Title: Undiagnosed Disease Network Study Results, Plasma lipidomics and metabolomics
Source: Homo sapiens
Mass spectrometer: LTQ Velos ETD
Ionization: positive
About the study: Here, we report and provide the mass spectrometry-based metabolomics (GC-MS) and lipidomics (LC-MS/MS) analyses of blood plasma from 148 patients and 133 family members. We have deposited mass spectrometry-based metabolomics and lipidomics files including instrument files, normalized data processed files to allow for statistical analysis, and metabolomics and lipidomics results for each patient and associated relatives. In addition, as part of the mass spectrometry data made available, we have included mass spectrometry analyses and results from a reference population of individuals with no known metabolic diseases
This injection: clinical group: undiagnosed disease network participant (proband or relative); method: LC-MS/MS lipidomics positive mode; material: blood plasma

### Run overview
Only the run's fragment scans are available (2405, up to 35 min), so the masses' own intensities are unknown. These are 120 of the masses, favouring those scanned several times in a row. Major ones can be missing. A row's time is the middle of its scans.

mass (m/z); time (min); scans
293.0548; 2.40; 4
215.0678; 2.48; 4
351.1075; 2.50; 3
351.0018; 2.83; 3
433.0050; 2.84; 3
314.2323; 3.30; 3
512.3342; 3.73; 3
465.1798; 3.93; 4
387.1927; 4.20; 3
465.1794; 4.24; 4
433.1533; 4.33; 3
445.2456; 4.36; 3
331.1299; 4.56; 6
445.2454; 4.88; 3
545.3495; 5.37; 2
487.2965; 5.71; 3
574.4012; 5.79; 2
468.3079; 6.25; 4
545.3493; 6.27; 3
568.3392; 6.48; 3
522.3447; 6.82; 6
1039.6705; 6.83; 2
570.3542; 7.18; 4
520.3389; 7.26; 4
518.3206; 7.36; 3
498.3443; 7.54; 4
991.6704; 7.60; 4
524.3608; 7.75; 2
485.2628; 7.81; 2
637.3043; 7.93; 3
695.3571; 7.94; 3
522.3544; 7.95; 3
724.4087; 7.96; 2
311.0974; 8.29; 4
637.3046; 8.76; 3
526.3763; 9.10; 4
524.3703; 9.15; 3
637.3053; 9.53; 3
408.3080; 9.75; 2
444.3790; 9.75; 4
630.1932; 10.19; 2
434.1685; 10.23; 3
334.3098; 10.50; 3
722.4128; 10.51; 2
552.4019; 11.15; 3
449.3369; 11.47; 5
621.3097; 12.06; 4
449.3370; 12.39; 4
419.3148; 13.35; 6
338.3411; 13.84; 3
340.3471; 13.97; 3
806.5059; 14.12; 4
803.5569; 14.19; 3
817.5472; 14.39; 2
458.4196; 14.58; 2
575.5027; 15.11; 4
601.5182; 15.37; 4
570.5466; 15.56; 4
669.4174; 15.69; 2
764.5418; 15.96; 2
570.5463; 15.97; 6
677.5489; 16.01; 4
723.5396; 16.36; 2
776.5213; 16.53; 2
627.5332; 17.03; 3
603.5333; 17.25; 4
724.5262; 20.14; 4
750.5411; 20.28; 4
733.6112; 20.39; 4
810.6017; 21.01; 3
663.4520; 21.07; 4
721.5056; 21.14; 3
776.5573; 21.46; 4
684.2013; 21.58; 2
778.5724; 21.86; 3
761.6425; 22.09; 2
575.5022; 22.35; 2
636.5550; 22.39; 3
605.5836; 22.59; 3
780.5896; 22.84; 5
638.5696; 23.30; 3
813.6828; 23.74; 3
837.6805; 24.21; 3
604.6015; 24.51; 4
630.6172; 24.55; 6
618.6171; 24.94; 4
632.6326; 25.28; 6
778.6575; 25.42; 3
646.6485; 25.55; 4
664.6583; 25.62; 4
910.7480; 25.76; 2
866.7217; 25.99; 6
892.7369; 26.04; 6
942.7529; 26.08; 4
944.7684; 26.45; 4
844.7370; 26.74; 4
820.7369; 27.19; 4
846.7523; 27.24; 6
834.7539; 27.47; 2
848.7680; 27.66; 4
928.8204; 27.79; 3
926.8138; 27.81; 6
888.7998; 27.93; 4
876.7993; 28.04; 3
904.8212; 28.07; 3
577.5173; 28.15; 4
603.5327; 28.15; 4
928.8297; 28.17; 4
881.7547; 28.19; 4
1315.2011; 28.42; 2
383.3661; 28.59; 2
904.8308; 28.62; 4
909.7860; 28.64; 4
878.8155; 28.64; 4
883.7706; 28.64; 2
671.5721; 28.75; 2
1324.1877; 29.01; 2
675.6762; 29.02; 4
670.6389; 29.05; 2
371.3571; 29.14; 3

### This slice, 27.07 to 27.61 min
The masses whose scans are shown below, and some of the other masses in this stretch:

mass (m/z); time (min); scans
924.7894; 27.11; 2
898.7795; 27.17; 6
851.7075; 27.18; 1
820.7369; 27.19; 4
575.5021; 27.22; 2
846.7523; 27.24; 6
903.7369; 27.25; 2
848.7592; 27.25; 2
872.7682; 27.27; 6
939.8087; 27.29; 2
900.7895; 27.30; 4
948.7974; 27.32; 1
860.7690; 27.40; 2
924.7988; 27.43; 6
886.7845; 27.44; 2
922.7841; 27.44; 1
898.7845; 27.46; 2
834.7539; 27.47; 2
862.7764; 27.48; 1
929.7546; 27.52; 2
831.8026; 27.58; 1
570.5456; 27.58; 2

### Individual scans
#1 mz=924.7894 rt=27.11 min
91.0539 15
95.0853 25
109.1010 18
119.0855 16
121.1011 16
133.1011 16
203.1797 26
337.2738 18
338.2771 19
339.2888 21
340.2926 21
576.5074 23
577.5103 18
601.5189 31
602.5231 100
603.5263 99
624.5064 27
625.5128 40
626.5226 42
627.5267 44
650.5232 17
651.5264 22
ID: Composition C59H104NO6+; not identified further. What was isolated is the M+2 isotope of that ion.

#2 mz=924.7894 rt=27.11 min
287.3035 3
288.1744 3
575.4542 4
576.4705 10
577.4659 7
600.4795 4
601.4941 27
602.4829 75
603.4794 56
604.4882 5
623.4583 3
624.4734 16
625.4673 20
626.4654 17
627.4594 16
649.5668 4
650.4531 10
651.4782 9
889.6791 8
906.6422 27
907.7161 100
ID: Composition C59H104NO6+; not identified further. What was isolated is the M+2 isotope of that ion.

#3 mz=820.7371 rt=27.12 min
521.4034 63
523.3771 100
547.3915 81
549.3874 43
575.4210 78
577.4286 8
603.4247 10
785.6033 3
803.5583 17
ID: Composition C51H98NO6+; not identified further. A better scan would help confirm this. Much of the strong signal is not assigned to this ion.

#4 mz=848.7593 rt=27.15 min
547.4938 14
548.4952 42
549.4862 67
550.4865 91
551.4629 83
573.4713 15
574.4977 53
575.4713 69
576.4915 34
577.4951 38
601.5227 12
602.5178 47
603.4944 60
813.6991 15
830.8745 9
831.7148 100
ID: Composition C53H100NO6+; not identified further. What was isolated is the M+2 isotope of that ion.

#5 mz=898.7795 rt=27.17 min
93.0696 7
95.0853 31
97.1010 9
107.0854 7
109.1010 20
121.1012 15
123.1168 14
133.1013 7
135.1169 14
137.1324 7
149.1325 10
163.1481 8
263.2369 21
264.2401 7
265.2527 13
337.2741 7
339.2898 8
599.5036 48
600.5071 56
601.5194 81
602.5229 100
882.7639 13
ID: Composition C57H104NO6+; not identified further. Estimated probability 0.99.
Fragment ions: 882.7639: C57H102O6+•; 601.5194: C39H69O4+; 599.5036: C39H67O4+; 339.2898: C21H39O3+; 337.2741: C21H37O3+; 265.2527: C18H33O+; 263.2369: C18H31O+; 163.1481: C12H19+; 149.1325: C11H17+; 137.1324: C10H17+; 135.1169: C10H15+; 133.1013: C10H13+; 123.1168: C9H15+; 121.1012: C9H13+; 109.1010: C8H13+; 107.0854: C8H11+; 97.1010: C7H13+; 95.0853: C7H11+; 93.0696: C7H9+

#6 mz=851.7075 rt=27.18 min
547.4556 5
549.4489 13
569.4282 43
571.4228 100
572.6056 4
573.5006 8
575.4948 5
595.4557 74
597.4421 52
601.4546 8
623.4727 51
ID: Best ion formula, uncertain: C55H95O6+. A better scan would help confirm this. Much of the strong signal is not assigned to this ion.

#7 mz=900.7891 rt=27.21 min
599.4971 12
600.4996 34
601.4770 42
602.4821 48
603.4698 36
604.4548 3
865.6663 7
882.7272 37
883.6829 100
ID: Best ion formula, uncertain: C57H104NO6+. What was isolated is the M+2 isotope of that ion.

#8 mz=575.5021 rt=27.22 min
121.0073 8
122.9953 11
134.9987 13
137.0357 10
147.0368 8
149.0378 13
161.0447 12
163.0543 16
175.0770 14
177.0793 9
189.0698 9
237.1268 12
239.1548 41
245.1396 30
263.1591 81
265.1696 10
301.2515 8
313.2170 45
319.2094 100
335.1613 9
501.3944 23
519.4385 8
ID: Composition C37H67O4+; not identified further. A better scan would help confirm this. Much of the strong signal is not assigned to this ion.

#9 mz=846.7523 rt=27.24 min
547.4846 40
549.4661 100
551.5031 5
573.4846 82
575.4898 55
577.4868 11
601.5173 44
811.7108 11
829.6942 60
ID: Composition C53H100NO6+; not identified further. A better scan would help confirm this.

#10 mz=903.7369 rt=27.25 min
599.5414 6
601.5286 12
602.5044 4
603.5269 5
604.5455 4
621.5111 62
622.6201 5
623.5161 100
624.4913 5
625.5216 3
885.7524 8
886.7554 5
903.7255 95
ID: Composition C57H100NaO6+; not identified further. A better scan would help confirm this.

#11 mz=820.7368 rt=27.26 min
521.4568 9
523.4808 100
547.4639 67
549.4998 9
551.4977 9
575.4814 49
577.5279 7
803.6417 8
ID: Composition C51H98NO6+; not identified further.

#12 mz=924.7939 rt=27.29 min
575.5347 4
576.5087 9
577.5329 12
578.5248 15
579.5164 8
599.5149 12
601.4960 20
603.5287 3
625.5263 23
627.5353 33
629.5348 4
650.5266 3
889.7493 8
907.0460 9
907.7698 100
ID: Best ion formula, uncertain: C59H104NO6+. What was isolated is the M+2 isotope of that ion.

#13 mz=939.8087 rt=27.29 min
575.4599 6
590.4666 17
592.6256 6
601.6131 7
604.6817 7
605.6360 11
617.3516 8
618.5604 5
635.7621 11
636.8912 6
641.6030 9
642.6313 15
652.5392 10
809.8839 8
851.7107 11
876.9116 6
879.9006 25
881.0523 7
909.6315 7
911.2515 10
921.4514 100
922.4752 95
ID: Best ion formula, uncertain: C59H107N2O6+. Another ion of the same compound would help confirm this.

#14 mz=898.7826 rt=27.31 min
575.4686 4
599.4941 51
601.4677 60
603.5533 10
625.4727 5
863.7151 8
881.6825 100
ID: Best ion formula, uncertain: C57H104NO6+. A better scan would help confirm this.

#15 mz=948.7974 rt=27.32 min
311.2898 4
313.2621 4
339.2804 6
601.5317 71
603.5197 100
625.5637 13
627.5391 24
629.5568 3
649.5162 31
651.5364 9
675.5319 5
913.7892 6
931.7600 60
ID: Best ion formula, uncertain: C61H106NO6+.

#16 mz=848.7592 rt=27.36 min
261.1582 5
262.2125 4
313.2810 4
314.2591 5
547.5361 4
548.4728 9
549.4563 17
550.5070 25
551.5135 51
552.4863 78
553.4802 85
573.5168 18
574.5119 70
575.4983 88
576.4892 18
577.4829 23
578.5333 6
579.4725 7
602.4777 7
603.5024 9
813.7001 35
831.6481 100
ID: Best ion formula, uncertain: C53H100NO6+. What was isolated is the M+2 isotope of that ion.

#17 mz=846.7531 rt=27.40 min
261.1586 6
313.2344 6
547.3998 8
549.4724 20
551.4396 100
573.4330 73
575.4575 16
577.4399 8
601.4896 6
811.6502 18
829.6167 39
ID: Composition C53H100NO6+; not identified further. A better scan would help confirm this. Much of the strong signal is not assigned to this ion.

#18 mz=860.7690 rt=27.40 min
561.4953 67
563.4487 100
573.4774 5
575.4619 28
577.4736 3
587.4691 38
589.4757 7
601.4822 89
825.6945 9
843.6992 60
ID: Composition C54H102NO6+; not identified further. Much of the strong signal is not assigned to this ion.

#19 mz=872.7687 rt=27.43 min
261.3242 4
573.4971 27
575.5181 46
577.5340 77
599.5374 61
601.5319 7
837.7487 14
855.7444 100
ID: Composition C55H102NO6+; not identified further.

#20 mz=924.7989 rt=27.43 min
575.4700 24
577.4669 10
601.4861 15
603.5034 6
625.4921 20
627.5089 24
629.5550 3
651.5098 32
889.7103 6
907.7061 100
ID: Best ion formula, uncertain: C59H106NO6+. A better scan would help confirm this. Much of the strong signal is not assigned to this ion.

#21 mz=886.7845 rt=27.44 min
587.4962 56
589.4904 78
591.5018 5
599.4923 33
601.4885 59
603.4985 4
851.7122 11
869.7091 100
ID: Best ion formula, uncertain: C56H104NO6+. Much of the strong signal is not assigned to this ion.

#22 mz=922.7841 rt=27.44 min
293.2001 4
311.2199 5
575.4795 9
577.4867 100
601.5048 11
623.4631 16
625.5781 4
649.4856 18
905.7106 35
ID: Best ion formula, uncertain: C59H104NO6+. Estimated probability 0.80.
Fragment ions: 601.5048: C38H67NO4+•; 577.4867: C39H63NO2+•

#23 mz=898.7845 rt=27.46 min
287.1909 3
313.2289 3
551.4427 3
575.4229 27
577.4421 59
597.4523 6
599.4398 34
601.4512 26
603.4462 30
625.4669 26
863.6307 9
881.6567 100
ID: Best ion formula, uncertain: C57H104NO6+. Much of the strong signal is not assigned to this ion.

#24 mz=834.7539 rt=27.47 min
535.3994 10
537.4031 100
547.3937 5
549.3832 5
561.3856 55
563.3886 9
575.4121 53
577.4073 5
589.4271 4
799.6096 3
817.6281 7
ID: Composition C52H100NO6+; not identified further. A better scan would help confirm this. Much of the strong signal is not assigned to this ion.

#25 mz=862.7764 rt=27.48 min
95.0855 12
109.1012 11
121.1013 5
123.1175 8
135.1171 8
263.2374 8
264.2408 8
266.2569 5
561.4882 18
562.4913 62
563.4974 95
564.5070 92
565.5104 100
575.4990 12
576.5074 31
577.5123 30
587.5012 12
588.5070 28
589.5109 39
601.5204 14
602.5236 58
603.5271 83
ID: Composition C54H102NO6+; not identified further. What was isolated is the M+2 isotope of that ion.

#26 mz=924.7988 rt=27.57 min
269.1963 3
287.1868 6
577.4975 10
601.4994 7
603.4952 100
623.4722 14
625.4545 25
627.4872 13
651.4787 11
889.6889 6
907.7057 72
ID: Best ion formula, uncertain: C59H106NO6+.

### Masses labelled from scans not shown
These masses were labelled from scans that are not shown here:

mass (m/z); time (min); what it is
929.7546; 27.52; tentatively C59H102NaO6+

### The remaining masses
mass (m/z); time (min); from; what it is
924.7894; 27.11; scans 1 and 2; perhaps an isotope peak of C59H104NO6+
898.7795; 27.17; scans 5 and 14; C57H104NO6+
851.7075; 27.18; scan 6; tentatively C55H95O6+ (the spectrum may be mixed)
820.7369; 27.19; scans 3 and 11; probably C51H98NO6+ (the spectrum may be mixed)
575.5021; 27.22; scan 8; probably C37H67O4+ (the spectrum may be mixed)
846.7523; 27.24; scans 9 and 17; probably C53H100NO6+
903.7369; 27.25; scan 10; probably C57H100NaO6+
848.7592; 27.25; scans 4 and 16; perhaps an isotope peak of C53H100NO6+
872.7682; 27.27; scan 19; probably C55H102NO6+
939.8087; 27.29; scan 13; tentatively C59H107N2O6+
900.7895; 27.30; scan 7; perhaps an isotope peak of C57H104NO6+
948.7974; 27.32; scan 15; tentatively C61H106NO6+
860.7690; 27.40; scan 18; probably C54H102NO6+ (the spectrum may be mixed)
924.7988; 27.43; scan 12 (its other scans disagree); perhaps an isotope peak of C59H104NO6+
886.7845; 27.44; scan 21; tentatively C56H104NO6+ (the spectrum may be mixed)
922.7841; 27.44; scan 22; tentatively C59H104NO6+
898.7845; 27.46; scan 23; tentatively C57H104NO6+ (the spectrum may be mixed)
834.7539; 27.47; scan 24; probably C52H100NO6+ (the spectrum may be mixed)
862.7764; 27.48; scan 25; perhaps an isotope peak of C54H102NO6+
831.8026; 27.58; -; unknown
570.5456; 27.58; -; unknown